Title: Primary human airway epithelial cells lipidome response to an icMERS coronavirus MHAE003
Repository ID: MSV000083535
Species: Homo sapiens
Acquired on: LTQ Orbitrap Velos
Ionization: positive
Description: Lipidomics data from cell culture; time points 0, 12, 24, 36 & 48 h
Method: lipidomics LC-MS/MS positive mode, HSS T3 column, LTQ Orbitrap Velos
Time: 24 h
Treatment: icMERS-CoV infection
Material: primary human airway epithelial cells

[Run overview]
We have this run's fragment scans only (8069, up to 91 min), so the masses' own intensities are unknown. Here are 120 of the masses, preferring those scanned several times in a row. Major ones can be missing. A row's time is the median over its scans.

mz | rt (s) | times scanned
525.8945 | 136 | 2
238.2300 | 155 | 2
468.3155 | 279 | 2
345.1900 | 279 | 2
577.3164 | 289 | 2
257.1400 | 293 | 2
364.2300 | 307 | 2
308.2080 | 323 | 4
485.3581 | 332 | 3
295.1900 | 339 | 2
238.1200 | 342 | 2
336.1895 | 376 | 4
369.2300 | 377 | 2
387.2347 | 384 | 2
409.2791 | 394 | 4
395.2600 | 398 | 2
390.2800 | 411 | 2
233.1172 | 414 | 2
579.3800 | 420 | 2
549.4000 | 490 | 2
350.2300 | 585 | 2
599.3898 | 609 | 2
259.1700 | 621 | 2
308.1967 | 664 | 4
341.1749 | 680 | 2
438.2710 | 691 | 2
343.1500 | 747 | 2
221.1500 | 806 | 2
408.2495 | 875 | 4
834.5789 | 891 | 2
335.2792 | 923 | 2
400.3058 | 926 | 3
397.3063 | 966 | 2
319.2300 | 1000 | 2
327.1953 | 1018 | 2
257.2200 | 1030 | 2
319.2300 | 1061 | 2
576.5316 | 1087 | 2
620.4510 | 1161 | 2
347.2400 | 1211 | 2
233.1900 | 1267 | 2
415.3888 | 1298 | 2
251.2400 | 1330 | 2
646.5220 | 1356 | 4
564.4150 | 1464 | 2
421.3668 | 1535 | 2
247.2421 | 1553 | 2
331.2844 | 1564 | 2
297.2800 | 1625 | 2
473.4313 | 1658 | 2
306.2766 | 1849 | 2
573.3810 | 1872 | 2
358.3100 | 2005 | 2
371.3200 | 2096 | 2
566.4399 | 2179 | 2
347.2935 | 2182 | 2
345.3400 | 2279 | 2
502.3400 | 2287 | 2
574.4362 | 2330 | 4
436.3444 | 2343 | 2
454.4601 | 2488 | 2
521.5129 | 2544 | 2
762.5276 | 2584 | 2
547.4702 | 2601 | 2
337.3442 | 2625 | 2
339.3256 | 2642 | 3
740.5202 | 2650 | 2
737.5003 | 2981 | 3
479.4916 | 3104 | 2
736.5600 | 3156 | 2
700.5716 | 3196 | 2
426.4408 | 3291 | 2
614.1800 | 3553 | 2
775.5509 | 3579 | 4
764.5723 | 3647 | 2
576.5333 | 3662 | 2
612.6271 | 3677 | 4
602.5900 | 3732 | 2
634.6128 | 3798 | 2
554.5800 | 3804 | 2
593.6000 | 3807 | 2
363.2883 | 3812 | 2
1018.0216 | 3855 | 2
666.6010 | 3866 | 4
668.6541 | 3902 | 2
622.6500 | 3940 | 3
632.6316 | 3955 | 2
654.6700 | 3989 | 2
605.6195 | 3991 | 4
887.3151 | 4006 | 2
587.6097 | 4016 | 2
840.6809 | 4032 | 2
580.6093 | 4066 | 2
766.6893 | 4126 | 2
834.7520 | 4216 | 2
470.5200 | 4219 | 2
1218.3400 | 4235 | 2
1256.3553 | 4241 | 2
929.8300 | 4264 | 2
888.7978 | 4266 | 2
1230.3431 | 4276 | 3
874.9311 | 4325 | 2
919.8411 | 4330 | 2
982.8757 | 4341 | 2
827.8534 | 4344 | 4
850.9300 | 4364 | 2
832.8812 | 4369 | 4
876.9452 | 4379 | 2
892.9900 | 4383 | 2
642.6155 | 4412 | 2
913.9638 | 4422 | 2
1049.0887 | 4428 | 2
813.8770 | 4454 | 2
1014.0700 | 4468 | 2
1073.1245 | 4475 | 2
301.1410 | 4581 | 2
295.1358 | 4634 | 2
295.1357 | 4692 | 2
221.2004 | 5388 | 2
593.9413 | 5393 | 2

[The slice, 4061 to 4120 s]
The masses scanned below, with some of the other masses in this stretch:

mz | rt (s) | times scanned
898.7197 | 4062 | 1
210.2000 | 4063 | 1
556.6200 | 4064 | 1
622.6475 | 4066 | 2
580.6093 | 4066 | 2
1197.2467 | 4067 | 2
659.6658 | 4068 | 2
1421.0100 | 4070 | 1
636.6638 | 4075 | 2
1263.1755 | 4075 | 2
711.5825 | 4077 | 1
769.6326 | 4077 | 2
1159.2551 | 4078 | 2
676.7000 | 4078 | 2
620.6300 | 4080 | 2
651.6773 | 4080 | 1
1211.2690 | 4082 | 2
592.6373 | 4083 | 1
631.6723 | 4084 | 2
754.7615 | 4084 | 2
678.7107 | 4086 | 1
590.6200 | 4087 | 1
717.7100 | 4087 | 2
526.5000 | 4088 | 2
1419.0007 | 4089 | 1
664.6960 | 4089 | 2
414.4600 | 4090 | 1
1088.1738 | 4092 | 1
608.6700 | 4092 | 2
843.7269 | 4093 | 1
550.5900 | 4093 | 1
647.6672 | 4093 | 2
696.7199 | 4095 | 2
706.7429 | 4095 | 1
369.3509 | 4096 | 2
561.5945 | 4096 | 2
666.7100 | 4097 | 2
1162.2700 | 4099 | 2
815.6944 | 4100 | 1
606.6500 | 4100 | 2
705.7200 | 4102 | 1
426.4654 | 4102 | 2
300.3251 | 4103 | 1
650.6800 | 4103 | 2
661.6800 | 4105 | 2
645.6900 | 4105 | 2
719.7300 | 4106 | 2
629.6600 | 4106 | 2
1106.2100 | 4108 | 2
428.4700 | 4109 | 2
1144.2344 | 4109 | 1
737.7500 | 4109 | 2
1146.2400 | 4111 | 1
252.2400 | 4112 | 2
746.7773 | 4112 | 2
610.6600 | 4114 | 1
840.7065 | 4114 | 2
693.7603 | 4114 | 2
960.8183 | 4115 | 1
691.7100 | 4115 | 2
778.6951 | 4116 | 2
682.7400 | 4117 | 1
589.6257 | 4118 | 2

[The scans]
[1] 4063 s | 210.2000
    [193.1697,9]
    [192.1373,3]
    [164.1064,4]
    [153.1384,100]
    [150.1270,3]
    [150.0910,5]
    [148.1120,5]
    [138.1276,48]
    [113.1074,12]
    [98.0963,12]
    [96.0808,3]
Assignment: No confident formula. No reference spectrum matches.

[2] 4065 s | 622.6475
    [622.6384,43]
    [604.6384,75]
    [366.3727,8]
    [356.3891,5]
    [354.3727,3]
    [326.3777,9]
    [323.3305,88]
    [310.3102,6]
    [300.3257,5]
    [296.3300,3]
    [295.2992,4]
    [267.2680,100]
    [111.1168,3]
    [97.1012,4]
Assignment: Ion formula probably C41H84NO2+. (p = 0.86).
Fragment ions:
267.2680 C18H35O+
295.2992 C20H39O+
300.3257 C19H42NO+
310.3102 C20H40NO+
323.3305 C22H43O+
326.3777 C22H48N+
356.3891 C23H50NO+
366.3727 C24H48NO+
604.6384 C41H82NO+ (H2O lost)

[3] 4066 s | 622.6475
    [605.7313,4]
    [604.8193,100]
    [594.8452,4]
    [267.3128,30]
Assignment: Ion formula probably C41H84NO2+. This scan alone may not settle the call. Some main peaks are unassigned, so the spectrum may be mixed.

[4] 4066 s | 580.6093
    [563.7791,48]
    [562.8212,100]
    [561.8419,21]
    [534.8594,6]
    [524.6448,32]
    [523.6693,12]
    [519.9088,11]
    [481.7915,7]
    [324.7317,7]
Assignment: Likely inorganic or metal-containing ion. This scan alone may not settle the call. (p = 0.78)

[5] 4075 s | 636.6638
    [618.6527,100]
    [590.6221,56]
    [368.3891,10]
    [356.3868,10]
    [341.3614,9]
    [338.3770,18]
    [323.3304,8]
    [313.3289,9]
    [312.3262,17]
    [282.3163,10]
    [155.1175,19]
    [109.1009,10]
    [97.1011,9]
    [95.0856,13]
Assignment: Ion C42H86NO2+; neutral C42H85NO2, RDBE 1; structure open.
Fragment ions:
95.0856 C7H11+
97.1011 C7H13+
109.1009 C8H13+
282.3163 C19H40N+
312.3262 C20H42NO+
323.3304 C22H43O+
338.3770 C23H48N+
356.3868 C23H50NO+
368.3891 C24H50NO+
590.6221 C40H80NO+ (C2H6O lost)
618.6527 C42H84NO+ (H2O lost)

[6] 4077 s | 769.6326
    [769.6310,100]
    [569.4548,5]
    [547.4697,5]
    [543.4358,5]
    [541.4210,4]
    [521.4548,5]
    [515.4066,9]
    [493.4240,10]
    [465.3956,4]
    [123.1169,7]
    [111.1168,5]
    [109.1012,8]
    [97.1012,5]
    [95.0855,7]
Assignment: Small ions: 123.1169 C9H15+, 111.1168 C8H15+, 109.1012 C8H13+, 97.1012 C7H13+, 95.0855 C7H11+. No confident formula. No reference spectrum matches.

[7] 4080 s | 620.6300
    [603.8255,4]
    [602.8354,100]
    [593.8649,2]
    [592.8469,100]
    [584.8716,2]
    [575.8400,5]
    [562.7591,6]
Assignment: Likely inorganic or metal-containing ion. (p = 0.80)

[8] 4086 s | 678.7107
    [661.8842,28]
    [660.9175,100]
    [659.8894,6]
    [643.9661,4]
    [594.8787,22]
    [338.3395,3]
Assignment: Ion formula probably C45H92NO2+.

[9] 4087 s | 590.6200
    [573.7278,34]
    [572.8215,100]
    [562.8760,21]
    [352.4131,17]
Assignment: Ion formula probably C40H80NO+. This scan alone may not settle the call.

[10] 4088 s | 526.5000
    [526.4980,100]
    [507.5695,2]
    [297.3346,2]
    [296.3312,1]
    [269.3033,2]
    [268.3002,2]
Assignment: Likely inorganic or metal-containing ion. This scan alone may not settle the call. (p = 0.76)

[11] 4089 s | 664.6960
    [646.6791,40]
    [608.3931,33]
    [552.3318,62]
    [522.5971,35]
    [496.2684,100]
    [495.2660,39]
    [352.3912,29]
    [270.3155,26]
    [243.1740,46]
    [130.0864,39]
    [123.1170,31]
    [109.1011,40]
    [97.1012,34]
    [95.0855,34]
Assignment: Ion formula probably C44H90NO2+. This scan alone may not settle the call. (p = 0.79).
Fragment ions:
95.0855 C7H11+
97.1012 C7H13+
109.1011 C8H13+
123.1170 C9H15+
130.0864 C6H12NO2+
270.3155 C18H40N+
352.3912 C24H50N+
522.5971 C36H76N+

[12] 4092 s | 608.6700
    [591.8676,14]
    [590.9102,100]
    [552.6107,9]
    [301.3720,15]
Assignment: Ion formula probably C41H86NO+.

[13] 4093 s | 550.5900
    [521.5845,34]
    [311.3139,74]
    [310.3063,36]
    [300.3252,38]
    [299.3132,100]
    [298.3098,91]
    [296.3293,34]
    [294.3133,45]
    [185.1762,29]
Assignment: Ion formula probably C37H76NO+. This scan alone may not settle the call.

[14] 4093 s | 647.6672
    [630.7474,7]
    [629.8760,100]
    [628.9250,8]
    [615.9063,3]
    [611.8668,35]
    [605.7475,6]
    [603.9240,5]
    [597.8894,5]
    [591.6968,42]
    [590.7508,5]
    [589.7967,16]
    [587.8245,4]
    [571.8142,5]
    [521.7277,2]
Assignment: Ion formula probably C44H87O2+. This scan alone may not settle the call.

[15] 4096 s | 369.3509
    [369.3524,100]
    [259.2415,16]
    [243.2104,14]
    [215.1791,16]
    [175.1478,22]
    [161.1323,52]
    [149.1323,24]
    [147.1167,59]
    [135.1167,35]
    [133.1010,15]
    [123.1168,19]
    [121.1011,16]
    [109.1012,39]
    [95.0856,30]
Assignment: Ion formula C27H45+; adduct and structure open. (p = 1.00). Class: Steroids and steroid derivatives.
Fragment ions:
95.0856 C7H11+
109.1012 C8H13+
121.1011 C9H13+
123.1168 C9H15+
133.1010 C10H13+
135.1167 C10H15+
147.1167 C11H15+
149.1323 C11H17+
161.1323 C12H17+
175.1478 C13H19+
215.1791 C16H23+
243.2104 C18H27+
259.2415 C19H31+
369.3524 C27H45+ (precursor)

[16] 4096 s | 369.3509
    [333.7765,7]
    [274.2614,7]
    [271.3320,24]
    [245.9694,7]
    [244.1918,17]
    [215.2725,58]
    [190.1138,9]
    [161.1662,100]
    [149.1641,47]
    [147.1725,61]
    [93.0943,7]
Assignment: Ion formula C27H45+; adduct and structure open. This scan alone may not settle the call. Some main peaks are unassigned, so the spectrum may be mixed.

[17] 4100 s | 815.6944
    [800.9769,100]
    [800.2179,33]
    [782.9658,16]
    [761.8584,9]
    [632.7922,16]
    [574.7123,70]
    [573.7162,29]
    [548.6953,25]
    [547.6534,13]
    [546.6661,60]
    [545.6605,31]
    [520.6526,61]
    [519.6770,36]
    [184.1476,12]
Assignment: Ion formula C47H96N2O6P+; adduct and structure open. This scan alone may not settle the call.

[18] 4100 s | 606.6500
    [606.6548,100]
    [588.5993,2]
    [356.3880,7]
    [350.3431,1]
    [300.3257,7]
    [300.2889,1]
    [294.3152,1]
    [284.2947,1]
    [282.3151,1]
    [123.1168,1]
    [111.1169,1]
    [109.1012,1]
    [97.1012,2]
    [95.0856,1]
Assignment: Small ions: 123.1168 C9H15+, 111.1169 C8H15+, 109.1012 C8H13+, 97.1012 C7H13+, 95.0856 C7H11+. No confident formula. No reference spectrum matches.

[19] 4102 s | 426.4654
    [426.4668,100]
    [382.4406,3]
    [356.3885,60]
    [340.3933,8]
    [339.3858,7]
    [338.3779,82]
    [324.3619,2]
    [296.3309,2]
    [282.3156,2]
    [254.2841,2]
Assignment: Ion formula C28H60NO+; adduct and structure open. (p = 0.98). Class: Organonitrogen compounds.
Fragment ions:
338.3779 C23H48N+ (C5H12O lost)
340.3933 C23H50N+ (C5H10O lost)
356.3885 C23H50NO+ (C5H10 lost)
382.4406 C26H56N+ (C2H4O lost)
426.4668 C28H60NO+ (precursor)

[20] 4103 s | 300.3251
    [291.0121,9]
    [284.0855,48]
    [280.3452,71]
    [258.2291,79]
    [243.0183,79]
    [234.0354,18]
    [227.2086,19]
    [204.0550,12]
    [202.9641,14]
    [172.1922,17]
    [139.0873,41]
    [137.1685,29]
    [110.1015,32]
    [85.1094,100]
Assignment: Ion formula probably C19H42NO+. This scan alone may not settle the call. Some main peaks are unassigned, so the spectrum may be mixed.

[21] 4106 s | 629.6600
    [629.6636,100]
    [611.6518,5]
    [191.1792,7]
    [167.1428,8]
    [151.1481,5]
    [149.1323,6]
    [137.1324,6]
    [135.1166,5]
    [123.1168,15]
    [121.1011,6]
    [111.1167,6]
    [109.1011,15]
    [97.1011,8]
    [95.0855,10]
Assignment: Ion formula probably C44H85O+. (p = 0.77).
Fragment ions:
95.0855 C7H11+
97.1011 C7H13+
109.1011 C8H13+
111.1167 C8H15+
121.1011 C9H13+
123.1168 C9H15+
135.1166 C10H15+
137.1324 C10H17+
149.1323 C11H17+
151.1481 C11H19+
167.1428 C11H19O+
191.1792 C14H23+
611.6518 C44H83+ (H2O lost)
629.6636 C44H85O+ (precursor)

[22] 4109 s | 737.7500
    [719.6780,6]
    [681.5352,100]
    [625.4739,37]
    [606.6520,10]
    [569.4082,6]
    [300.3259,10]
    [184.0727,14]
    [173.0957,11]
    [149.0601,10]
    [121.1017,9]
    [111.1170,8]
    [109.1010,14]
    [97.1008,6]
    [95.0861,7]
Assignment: Small ions: 121.1017 C9H13+, 111.1170 C8H15+, 109.1010 C8H13+, 97.1008 C7H13+, 95.0861 C7H11+. No confident formula. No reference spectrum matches.

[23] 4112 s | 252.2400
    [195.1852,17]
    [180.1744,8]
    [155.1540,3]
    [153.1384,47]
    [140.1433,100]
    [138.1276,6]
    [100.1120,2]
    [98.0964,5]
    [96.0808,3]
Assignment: No confident formula. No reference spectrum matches.

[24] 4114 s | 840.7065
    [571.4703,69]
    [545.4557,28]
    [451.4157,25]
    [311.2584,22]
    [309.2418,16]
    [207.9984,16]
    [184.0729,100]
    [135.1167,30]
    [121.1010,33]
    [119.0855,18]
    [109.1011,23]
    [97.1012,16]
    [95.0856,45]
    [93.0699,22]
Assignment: [M+NH4]+ of TG 50:6, C53H90O6 (rule-based lipid annotation).
Fragment ions:
93.0699 C7H9+
95.0856 C7H11+
97.1012 C7H13+
109.1011 C8H13+
119.0855 C9H11+
121.1010 C9H13+
135.1167 C10H15+
309.2418 C19H33O3+
311.2584 C19H35O3+
451.4157 C29H55O3+
545.4557 C35H61O4+
571.4703 C37H63O4+

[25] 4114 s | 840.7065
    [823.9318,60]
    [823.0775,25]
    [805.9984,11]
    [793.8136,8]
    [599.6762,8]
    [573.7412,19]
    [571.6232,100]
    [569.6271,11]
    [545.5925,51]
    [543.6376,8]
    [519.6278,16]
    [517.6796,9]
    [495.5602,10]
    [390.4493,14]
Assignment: Ion formula probably C53H94NO6+.

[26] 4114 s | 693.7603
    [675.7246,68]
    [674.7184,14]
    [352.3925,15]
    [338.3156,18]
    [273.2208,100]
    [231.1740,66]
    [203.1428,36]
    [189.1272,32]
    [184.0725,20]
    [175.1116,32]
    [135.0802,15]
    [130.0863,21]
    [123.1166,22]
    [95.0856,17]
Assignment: Small ions: 123.1166 C9H15+, 95.0856 C7H11+. No confident formula. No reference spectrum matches.

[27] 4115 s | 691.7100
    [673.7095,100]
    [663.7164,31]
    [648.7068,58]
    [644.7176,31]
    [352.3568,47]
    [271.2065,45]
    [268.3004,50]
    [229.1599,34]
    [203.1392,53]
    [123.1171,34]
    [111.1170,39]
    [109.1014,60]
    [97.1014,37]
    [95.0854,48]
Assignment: Precursor loses CO to 663.7164, HNCO to 648.7068. Small ions: 123.1171 C9H15+, 111.1170 C8H15+, 109.1014 C8H13+, 97.1014 C7H13+, 95.0854 C7H11+. No confident formula. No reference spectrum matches.

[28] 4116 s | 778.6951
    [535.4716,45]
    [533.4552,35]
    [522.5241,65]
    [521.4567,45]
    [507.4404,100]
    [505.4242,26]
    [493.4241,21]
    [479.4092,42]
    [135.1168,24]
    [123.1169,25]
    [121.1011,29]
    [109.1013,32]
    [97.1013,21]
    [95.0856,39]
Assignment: Ion formula probably C48H92NO6+. This scan alone may not settle the call. (p = 0.63).
Fragment ions:
95.0856 C7H11+
97.1013 C7H13+
109.1013 C8H13+
121.1011 C9H13+
123.1169 C9H15+
135.1168 C10H15+
479.4092 C30H55O4+
493.4241 C31H57O4+
505.4242 C32H57O4+
507.4404 C32H59O4+
521.4567 C33H61O4+
522.5241 C34H68NO2+
533.4552 C34H61O4+
535.4716 C34H63O4+

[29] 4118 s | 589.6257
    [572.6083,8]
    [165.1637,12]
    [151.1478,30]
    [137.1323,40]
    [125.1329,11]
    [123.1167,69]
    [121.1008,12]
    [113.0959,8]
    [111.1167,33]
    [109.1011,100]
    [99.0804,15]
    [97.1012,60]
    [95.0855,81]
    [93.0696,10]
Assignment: Tentative formulas, best first: C41H81O+ 0.61. Top candidate: [M+H]+ of C41H80O. If C41H81O+: assigned product ions: 165.1637 C12H21+, 151.1478 C11H19+, 137.1323 C10H17+, 125.1329 C9H17+, 123.1167 C9H15+, 121.1008 C9H13+, 113.0959 C7H13O+, 111.1167 C8H15+, 109.1011 C8H13+, 99.0804 C6H11O+, 97.1012 C7H13+, 95.0855 C7H11+, 93.0696 C7H9+. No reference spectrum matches.

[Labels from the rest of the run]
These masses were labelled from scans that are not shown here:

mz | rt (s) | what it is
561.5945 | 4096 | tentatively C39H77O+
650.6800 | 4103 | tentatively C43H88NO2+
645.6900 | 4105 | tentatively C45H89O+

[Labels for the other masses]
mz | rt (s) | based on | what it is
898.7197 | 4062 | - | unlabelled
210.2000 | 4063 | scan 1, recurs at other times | unlabelled (perhaps background, or a peak's tail)
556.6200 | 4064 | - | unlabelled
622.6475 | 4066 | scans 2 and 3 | tentatively C41H84NO2+
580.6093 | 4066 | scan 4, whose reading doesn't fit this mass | unlabelled
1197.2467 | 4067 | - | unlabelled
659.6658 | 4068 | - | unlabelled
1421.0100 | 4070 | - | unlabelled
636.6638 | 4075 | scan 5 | C42H86NO2+
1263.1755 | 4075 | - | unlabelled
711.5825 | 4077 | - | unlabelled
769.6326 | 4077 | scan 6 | unlabelled
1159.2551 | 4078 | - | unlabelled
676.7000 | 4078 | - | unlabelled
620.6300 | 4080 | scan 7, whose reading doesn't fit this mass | unlabelled
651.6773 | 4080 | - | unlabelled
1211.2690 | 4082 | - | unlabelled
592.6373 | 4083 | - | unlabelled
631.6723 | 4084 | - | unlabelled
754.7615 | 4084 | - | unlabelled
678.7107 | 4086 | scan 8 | tentatively C45H92NO2+
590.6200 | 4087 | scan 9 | tentatively C40H80NO+
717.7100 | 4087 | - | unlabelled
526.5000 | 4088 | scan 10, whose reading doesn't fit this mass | unlabelled
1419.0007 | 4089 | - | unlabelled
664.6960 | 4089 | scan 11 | tentatively C44H90NO2+
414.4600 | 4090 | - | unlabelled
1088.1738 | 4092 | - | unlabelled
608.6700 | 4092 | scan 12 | tentatively C41H86NO+
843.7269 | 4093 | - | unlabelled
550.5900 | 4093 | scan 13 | tentatively C37H76NO+
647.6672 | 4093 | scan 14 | tentatively C44H87O2+
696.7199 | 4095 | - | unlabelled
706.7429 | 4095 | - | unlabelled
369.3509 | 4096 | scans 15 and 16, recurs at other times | C27H45+ (perhaps background, or a peak's tail)
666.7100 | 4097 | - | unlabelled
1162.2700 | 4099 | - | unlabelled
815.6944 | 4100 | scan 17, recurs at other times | probably C47H96N2O6P+ (perhaps background, or a peak's tail)
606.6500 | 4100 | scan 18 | unlabelled
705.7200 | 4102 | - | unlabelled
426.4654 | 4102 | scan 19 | C28H60NO+
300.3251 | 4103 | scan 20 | tentatively C19H42NO+ (the spectrum may be mixed)
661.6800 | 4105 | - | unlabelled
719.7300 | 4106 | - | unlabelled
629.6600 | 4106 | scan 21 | tentatively C44H85O+
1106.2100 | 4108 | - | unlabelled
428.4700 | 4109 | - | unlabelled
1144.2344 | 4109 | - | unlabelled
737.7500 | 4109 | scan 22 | unlabelled
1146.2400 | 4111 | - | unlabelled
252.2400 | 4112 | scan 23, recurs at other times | unlabelled (perhaps background, or a peak's tail)
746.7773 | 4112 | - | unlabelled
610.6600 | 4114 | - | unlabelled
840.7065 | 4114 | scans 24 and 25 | TG 50:6, C53H90O6 [M+NH4]+
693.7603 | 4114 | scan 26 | unlabelled
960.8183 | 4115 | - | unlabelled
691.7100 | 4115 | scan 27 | unlabelled
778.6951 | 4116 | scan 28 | tentatively C48H92NO6+
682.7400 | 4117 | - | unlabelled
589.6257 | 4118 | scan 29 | unlabelled